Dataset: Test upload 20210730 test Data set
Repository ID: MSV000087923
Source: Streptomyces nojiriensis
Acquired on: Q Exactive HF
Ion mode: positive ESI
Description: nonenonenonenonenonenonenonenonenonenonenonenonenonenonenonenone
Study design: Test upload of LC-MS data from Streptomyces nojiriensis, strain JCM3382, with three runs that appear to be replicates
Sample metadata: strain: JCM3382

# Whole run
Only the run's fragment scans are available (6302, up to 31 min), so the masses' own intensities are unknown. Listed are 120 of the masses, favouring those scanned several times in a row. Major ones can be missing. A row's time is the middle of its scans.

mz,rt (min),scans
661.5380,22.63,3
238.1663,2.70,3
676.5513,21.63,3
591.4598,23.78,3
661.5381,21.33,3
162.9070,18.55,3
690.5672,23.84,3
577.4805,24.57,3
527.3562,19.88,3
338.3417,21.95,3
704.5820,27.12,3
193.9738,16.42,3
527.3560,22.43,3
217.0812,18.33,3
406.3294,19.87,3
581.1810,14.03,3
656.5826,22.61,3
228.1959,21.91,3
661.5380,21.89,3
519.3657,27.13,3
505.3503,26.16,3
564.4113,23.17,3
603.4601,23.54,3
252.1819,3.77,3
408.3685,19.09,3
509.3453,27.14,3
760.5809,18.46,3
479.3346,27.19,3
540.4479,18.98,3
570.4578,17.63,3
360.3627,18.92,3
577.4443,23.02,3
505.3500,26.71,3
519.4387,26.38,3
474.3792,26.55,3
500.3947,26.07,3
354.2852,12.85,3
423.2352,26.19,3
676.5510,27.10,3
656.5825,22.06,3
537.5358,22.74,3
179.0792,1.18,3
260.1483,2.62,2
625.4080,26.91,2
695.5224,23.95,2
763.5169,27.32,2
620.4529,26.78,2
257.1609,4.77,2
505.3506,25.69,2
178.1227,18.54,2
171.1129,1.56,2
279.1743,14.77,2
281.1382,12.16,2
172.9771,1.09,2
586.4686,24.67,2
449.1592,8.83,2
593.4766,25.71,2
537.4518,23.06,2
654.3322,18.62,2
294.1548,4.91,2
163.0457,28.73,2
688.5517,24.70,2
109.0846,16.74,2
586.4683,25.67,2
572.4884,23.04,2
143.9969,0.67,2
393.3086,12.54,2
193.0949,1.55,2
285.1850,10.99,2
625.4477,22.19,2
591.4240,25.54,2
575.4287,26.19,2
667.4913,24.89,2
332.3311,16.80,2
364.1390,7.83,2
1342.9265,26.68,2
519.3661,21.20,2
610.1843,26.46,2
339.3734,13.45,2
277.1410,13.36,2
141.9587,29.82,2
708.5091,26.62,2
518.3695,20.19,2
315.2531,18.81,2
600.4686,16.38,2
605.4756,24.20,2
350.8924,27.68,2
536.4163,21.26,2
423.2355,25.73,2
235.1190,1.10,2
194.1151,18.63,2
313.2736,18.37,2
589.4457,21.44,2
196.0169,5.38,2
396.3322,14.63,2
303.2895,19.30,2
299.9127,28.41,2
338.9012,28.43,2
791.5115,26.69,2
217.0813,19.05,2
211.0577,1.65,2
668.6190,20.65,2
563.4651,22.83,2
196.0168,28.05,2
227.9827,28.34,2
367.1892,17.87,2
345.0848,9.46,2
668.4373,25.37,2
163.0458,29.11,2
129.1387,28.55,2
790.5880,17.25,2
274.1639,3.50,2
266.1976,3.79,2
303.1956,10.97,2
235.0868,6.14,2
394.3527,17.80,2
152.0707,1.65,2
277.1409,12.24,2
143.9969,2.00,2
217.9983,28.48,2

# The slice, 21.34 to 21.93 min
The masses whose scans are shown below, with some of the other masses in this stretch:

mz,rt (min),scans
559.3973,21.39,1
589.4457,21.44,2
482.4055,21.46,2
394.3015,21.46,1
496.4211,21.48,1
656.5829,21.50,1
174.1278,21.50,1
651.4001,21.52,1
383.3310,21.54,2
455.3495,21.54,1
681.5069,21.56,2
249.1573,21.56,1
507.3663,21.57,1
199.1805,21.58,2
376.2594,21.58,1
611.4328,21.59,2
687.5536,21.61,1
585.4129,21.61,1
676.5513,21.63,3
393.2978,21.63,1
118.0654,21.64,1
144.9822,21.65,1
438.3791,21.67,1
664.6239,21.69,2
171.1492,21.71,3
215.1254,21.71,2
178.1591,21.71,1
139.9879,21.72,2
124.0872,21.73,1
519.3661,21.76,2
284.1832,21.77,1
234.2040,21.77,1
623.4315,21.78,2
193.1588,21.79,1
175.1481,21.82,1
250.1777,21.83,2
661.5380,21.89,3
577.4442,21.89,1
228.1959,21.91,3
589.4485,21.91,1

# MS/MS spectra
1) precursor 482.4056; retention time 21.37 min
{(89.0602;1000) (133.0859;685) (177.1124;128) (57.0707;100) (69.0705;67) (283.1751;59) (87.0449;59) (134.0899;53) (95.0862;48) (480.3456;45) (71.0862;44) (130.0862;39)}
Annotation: C25H56NO7+; most likely C25H52O7 as [M+NH4]+. No structure assigned. Likely class: Organooxygen compounds.
Fragment ions: 283.1751 C12H27O7+ | 95.0862 C7H11+ | 87.0449 C4H7O2+ | 71.0862 C5H11+ | 69.0705 C5H9+ | 57.0707 C4H9+

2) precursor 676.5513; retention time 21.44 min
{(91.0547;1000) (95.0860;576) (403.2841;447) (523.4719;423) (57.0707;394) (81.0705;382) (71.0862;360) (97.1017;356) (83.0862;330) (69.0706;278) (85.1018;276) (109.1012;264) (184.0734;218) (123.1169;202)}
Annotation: C41H74NO6+; most likely C41H70O6 as [M+NH4]+. No structure assigned. Likely class: Glycerolipids.
Fragment ions: 523.4719 C33H63O4+ | 403.2841 C25H39O4+ | 123.1169 C9H15+ | 109.1012 C8H13+ | 97.1017 C7H13+ | 95.0860 C7H11+ | 91.0547 C7H7+ | 85.1018 C6H13+ | 83.0862 C6H11+ | 81.0705 C6H9+ | 71.0862 C5H11+ | 69.0706 C5H9+ | 57.0707 C4H9+

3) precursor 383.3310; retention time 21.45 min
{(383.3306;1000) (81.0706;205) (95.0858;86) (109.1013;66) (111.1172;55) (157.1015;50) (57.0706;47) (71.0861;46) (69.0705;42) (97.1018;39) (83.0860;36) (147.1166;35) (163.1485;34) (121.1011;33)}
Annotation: Composition C27H43O+; not identified further. Likely class: Steroids and steroid derivatives.
Candidates for C27H42O [M+H]+, with the chance of each: 3,5-cholestadien-7-one, CC(C)CCCC(C)C1CCC2C3C(=O)C=C4C=CCCC4(C)C3CCC12C, p=31% | CC(C)CCCC(C)C1CCC2C3=CC=C4CC(=O)CCC4(C)C3CCC21C, p=23% | CC(C)CCCC(C)C1CCC2C3C(C=O)=C4C=CCCC4(C)C3CCC12C, p=5% | CC(C)CCCC(C)C1CCC2C3CC(=O)C4=CC=CCC4(C)C3CCC12C, p=5% | not listed, p=36%
Fragment ions: 383.3306 C27H43O+ (precursor) | 163.1485 C12H19+ | 157.1015 C12H13+ | 147.1166 C11H15+ | 121.1011 C9H13+ | 111.1172 C8H15+ | 109.1013 C8H13+ | 97.1018 C7H13+ | 95.0858 C7H11+ | 83.0860 C6H11+ | 81.0706 C6H9+ | 71.0861 C5H11+ | 69.0705 C5H9+ | 57.0706 C4H9+

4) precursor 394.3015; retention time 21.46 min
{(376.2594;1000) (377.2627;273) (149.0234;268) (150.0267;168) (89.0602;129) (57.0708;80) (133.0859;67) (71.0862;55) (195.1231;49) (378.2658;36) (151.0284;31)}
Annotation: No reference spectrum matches. Formula: undetermined. Fragments with one fitting formula: 149.0234 C8H5O3+, 133.0859 C6H13O3+, 89.0602 C4H9O2+.

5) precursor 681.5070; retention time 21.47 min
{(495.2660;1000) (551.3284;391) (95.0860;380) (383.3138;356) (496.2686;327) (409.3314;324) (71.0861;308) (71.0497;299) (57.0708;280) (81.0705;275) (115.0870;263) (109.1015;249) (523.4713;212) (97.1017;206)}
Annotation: Appears at about the same time as scan 2, and the two masses fit one molecule, C41H70O6, as [M+NH4]+ there and [M+Na]+ here. So this ion is probably C41H70NaO6+.
Fragment ions: 523.4713 C31H64NaO4+ | 409.3314 C25H45O4+ | 383.3138 C21H44NaO4+ | 109.1015 C8H13+ | 97.1017 C7H13+ | 95.0860 C7H11+ | 81.0705 C6H9+ | 71.0861 C5H11+ | 71.0497 C4H7O+ | 57.0708 C4H9+

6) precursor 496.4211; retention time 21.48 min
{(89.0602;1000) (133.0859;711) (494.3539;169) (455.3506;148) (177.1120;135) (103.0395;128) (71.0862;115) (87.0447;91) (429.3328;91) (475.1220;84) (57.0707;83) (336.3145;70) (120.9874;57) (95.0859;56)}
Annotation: Tentatively 3,6,9,12,15,18-Hexaoxadotriacontan-1-ol, CCCCCCCCCCCCCCOCCOCCOCCOCCOCCOCCO or a related isomer (C26H54O7, [M+NH4]+). Likely class: Organooxygen compounds.
Candidates for C26H54O7 [M+NH4]+, with the chance of each: 3,6,9,12,15,18-Hexaoxadotriacontan-1-ol, CCCCCCCCCCCCCCOCCOCCOCCOCCOCCOCCO, p=27% | not listed, p=73%
Fragment ions: 103.0395 C4H7O3+ | 95.0859 C7H11+ | 87.0447 C4H7O2+ | 71.0862 C5H11+ | 57.0707 C4H9+

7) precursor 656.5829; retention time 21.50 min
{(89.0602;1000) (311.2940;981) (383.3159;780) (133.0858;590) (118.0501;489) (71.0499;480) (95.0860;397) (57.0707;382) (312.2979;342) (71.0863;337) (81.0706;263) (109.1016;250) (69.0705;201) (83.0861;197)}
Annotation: Ion formula probably C39H78NO6+.
Fragment ions: 383.3159 C23H43O4+ | 109.1016 C8H13+ | 95.0860 C7H11+ | 83.0861 C6H11+ | 81.0706 C6H9+ | 71.0863 C5H11+ | 71.0499 C4H7O+ | 69.0705 C5H9+ | 57.0707 C4H9+

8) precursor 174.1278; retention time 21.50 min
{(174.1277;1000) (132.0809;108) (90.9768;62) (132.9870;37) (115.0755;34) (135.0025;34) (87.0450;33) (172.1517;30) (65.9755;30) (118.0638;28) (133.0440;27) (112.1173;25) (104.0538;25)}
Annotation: C12H16N+; most likely C12H15N as [M+H]+. No structure assigned.

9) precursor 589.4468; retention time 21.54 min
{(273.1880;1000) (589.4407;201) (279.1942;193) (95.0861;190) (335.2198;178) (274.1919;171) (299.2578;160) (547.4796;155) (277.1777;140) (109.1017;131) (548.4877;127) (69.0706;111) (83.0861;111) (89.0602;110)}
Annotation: Ion formula probably C36H61O6+.

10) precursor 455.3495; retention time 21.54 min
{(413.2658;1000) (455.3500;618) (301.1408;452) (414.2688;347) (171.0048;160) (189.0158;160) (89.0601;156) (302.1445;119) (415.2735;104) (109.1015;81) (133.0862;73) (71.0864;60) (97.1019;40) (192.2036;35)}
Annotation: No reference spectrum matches. Formula: undetermined. Fragments with one fitting formula: 133.0862 C6H13O3+, 109.1015 C8H13+, 89.0601 C4H9O2+.

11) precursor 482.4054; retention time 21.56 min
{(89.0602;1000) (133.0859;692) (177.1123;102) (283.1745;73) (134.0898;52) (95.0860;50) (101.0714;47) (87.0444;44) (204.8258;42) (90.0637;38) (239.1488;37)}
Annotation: C25H56NO7+; most likely C25H52O7 as [M+NH4]+. No structure assigned. Likely class: Organooxygen compounds.
Candidates for C25H52O7 [M+NH4]+, with the chance of each: CCCCCCCCCCCCCOCCOCCOCCOCCOCCOCCO, p=28% | CCCCCCCCCCCC(C)OCCOCCOCCOCCOCCOCCO (in silico), p=6% | not listed, p=66%
Fragment ions: 95.0860 C7H11+ | 87.0444 C4H7O2+

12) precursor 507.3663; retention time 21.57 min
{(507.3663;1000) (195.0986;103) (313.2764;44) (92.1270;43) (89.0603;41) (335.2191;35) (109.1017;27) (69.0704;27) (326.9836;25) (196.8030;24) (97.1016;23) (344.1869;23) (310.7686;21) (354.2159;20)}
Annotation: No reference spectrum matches. Formula: undetermined. Fragments with one fitting formula: 109.1017 C8H13+, 97.1016 C7H13+, 89.0603 C4H9O2+, 69.0704 C5H9+.

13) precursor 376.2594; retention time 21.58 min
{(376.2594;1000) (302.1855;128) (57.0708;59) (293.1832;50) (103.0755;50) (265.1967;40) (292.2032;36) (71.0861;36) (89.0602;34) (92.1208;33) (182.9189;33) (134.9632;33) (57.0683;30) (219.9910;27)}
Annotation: Ion formula probably C21H34N3O3+. This spectrum alone may not be enough to confirm it.

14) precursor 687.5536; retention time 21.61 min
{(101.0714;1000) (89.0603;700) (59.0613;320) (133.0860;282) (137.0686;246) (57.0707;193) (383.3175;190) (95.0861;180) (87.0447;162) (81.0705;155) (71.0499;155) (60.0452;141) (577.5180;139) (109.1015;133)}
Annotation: Ion formula probably C41H76NaO6+. This spectrum alone may not be enough to confirm it.
Fragment ions: 577.5180 C35H70NaO4+ | 383.3175 C23H43O4+ | 109.1015 C8H13+ | 95.0861 C7H11+ | 87.0447 C4H7O2+ | 81.0705 C6H9+ | 71.0499 C4H7O+ | 57.0707 C4H9+

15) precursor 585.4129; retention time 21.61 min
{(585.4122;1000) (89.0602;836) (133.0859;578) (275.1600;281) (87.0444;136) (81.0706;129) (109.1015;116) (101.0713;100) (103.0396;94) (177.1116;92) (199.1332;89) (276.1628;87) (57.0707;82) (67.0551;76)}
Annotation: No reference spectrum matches. Formula: undetermined. Fragments with one fitting formula: 133.0859 C6H13O3+, 109.1015 C8H13+, 103.0396 C4H7O3+, 101.0713 C4H9N2O+, 89.0602 C4H9O2+, 87.0444 C4H7O2+.

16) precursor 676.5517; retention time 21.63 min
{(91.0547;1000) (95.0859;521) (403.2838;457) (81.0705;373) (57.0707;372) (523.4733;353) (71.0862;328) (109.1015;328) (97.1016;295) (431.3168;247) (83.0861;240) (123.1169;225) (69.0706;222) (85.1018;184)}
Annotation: C41H74NO6+; most likely C41H70O6 as [M+NH4]+. No structure assigned. Likely class: Glycerolipids.
Fragment ions: 523.4733 C33H63O4+ | 431.3168 C27H43O4+ | 123.1169 C9H15+ | 109.1015 C8H13+ | 97.1016 C7H13+ | 95.0859 C7H11+ | 91.0547 C7H7+ | 85.1018 C6H13+ | 83.0861 C6H11+ | 81.0705 C6H9+ | 71.0862 C5H11+ | 69.0706 C5H9+ | 57.0707 C4H9+

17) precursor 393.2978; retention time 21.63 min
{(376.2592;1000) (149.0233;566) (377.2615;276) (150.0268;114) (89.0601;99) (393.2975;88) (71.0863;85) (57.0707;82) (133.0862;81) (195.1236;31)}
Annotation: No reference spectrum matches. Formula candidates: C22H42NaO4+, score 0.14. Fragments with one fitting formula: 149.0233 C8H5O3+, 133.0862 C6H13O3+, 89.0601 C4H9O2+.

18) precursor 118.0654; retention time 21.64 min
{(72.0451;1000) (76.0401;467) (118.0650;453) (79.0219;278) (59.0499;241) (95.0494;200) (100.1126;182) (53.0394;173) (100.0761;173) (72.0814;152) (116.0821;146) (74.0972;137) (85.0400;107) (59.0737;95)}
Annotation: Ion formula probably C8H8N+. This spectrum alone may not be enough to confirm it.

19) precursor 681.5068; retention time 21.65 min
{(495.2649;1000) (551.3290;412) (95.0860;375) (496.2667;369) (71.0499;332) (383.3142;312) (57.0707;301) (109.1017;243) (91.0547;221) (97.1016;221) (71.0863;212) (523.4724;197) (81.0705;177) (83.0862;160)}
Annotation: This mass peaks at the same time as that of scan 2, and together they fit one molecule, C41H70O6, as [M+NH4]+ there and [M+Na]+ here. So this ion is probably C41H70NaO6+.
Fragment ions: 523.4724 C33H63O4+ | 383.3142 C21H44NaO4+ | 109.1017 C8H13+ | 97.1016 C7H13+ | 95.0860 C7H11+ | 91.0547 C7H7+ | 83.0862 C6H11+ | 81.0705 C6H9+ | 71.0863 C5H11+ | 71.0499 C4H7O+ | 57.0707 C4H9+

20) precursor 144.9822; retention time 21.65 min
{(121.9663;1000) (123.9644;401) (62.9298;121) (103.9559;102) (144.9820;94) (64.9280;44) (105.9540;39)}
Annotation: Reads as inorganic or metal-containing ion.

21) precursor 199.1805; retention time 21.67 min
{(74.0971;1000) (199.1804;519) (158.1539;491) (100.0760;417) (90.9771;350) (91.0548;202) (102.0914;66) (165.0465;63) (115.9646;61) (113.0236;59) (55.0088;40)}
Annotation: Ion formula probably C11H23N2O+.
Fragment ions: 199.1804 C11H23N2O+ (precursor) | 158.1539 C9H20NO+ (C2H3N lost) | 102.0914 C5H12NO+ (C6H11N lost) | 100.0760 C5H10NO+ (C6H13N lost) | 91.0548 C7H7+ | 74.0971 C4H12N+

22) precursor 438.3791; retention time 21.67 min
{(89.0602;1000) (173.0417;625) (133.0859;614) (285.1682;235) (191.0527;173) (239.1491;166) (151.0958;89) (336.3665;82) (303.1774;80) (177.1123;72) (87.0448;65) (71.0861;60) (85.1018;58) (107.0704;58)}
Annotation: C23H52NO6+; most likely C23H48O6 as [M+NH4]+. No structure assigned. Likely class: Organooxygen compounds. This scan alone may not settle the call.
Candidates for C23H48O6 [M+NH4]+, with the chance of each: 2-[2-[2-[2-(2-tridecoxyethoxy)ethoxy]ethoxy]ethoxy]ethanol, CCCCCCCCCCCCCOCCOCCOCCOCCOCCO, p=15% | CCCCCCCCCCCC(C)OCCOCCOCCOCCOCCO (in silico), p=11% | not listed, p=74%
Fragment ions: 239.1491 C10H23O6+ | 107.0704 C4H11O3+ | 87.0448 C4H7O2+ | 85.1018 C6H13+ | 71.0861 C5H11+

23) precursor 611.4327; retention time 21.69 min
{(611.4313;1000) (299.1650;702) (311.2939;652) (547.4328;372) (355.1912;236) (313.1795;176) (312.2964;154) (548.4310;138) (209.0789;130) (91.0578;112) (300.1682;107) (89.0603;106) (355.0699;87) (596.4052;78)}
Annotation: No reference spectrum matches. Formula: undetermined. Fragments with one fitting formula: 89.0603 C4H9O2+.

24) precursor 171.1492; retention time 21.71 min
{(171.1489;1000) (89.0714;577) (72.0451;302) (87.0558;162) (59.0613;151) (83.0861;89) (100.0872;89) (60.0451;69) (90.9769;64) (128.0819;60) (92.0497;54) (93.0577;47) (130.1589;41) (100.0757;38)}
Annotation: C9H19N2O+; most likely C9H18N2O as [M+H]+. No structure assigned.
Fragment ions: 171.1489 C9H19N2O+ (precursor) | 100.0757 C5H10NO+ (C4H9N lost) | 92.0497 C6H6N+ | 89.0714 C3H9N2O+ (C6H10 lost) | 87.0558 C3H7N2O+ (C6H12 lost) | 83.0861 C6H11+ (C3H8N2O lost) | 72.0451 C3H6NO+ (C6H13N lost) | 60.0451 C2H6NO+ | 59.0613 C2H7N2+

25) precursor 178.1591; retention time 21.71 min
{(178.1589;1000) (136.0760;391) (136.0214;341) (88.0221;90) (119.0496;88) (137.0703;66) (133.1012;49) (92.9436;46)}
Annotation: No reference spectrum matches. Formula: undetermined. Mass differences fit C2H7N to 133.1012. Fragments with one fitting formula: 133.1012 C10H13+.

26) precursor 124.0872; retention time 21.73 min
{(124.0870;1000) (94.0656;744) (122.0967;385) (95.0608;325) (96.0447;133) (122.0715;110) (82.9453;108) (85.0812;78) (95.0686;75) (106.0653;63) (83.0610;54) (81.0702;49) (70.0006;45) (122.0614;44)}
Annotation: Composition C6H10N3+; not identified further.

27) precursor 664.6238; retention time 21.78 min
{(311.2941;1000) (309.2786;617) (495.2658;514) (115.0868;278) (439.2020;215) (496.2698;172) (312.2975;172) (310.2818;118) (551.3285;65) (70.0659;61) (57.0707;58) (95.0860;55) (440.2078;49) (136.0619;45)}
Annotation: C42H82NO4+; most likely C42H82NO4 as [M]+. No structure assigned.

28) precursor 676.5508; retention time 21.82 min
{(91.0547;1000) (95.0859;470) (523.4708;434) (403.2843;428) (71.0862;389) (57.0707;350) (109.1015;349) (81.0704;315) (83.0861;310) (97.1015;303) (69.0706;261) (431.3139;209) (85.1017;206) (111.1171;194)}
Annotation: C41H74NO6+; most likely C41H70O6 as [M+NH4]+. No structure assigned. Likely class: Glycerolipids.
Fragment ions: 403.2843 C25H39O4+ | 111.1171 C8H15+ | 109.1015 C8H13+ | 97.1015 C7H13+ | 95.0859 C7H11+ | 91.0547 C7H7+ | 85.1017 C6H13+ | 83.0861 C6H11+ | 81.0704 C6H9+ | 71.0862 C5H11+ | 69.0706 C5H9+ | 57.0707 C4H9+

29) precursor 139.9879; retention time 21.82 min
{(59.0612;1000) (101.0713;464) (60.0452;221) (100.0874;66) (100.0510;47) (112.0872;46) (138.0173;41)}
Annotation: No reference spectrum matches. Formula: undetermined.

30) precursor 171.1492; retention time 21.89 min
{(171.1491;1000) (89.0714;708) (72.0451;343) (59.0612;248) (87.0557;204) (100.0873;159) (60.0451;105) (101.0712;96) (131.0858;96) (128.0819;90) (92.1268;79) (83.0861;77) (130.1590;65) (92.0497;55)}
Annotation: C9H19N2O+; most likely C9H18N2O as [M+H]+. No structure assigned.
Fragment ions: 171.1491 C9H19N2O+ (precursor) | 101.0712 C4H9N2O+ (C5H10 lost) | 92.0497 C6H6N+ | 89.0714 C3H9N2O+ (C6H10 lost) | 87.0557 C3H7N2O+ (C6H12 lost) | 83.0861 C6H11+ (C3H8N2O lost) | 72.0451 C3H6NO+ (C6H13N lost) | 60.0451 C2H6NO+ | 59.0612 C2H7N2+

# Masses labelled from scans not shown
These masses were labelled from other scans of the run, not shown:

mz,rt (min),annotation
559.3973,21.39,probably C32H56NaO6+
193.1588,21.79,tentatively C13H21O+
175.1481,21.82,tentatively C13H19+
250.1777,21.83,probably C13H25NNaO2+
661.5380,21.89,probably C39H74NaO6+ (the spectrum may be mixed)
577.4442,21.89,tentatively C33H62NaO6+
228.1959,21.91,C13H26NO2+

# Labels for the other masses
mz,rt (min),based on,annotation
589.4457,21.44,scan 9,tentatively C36H61O6+
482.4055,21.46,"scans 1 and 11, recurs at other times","probably C25H52O7 [M+NH4]+ (perhaps background, or a peak's tail)"
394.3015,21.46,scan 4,no label
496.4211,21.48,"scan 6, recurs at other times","tentatively 3,6,9,12,15,18-Hexaoxadotriacontan-1-ol or an isomer, C26H54O7 [M+NH4]+, usually a lab contaminant (perhaps background, or a peak's tail)"
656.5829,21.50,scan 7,tentatively C39H78NO6+
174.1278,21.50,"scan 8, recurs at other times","probably C12H15N [M+H]+ (perhaps background, or a peak's tail)"
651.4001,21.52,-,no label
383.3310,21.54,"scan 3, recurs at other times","C27H43O+ (perhaps background, or a peak's tail)"
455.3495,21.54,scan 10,no label
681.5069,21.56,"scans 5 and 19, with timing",probably [M+Na]+ of the molecule that gives 676.5513 (C41H70O6)
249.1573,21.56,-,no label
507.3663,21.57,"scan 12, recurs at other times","no label (perhaps background, or a peak's tail)"
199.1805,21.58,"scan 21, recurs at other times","tentatively C11H23N2O+ (perhaps background, or a peak's tail)"
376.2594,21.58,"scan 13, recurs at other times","tentatively C21H34N3O3+ (perhaps background, or a peak's tail)"
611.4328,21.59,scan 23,no label
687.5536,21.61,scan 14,tentatively C41H76NaO6+
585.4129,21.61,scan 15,no label
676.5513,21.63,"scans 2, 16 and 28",probably C41H70O6 [M+NH4]+
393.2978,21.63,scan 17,no label
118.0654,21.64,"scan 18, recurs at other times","tentatively C8H8N+ (perhaps background, or a peak's tail)"
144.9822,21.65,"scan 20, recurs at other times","probably an inorganic or metal-containing ion (perhaps background, or a peak's tail)"
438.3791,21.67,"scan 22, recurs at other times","probably C23H48O6 [M+NH4]+ (perhaps background, or a peak's tail)"
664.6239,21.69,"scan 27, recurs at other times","probably C42H82NO4 [M]+ (perhaps background, or a peak's tail)"
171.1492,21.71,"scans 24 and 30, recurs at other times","probably C9H18N2O [M+H]+ (perhaps background, or a peak's tail)"
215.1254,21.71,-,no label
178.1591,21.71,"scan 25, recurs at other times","no label (perhaps background, or a peak's tail)"
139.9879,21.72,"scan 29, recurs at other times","no label (perhaps background, or a peak's tail)"
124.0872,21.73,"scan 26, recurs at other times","probably C6H10N3+ (perhaps background, or a peak's tail)"
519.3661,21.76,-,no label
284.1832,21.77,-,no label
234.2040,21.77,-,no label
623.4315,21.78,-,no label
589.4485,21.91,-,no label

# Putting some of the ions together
- At 21.63 min, 2 masses probably come from one molecule, C41H70O6: 676.5513 [M+NH4]+ and 681.5069 [M+Na]+.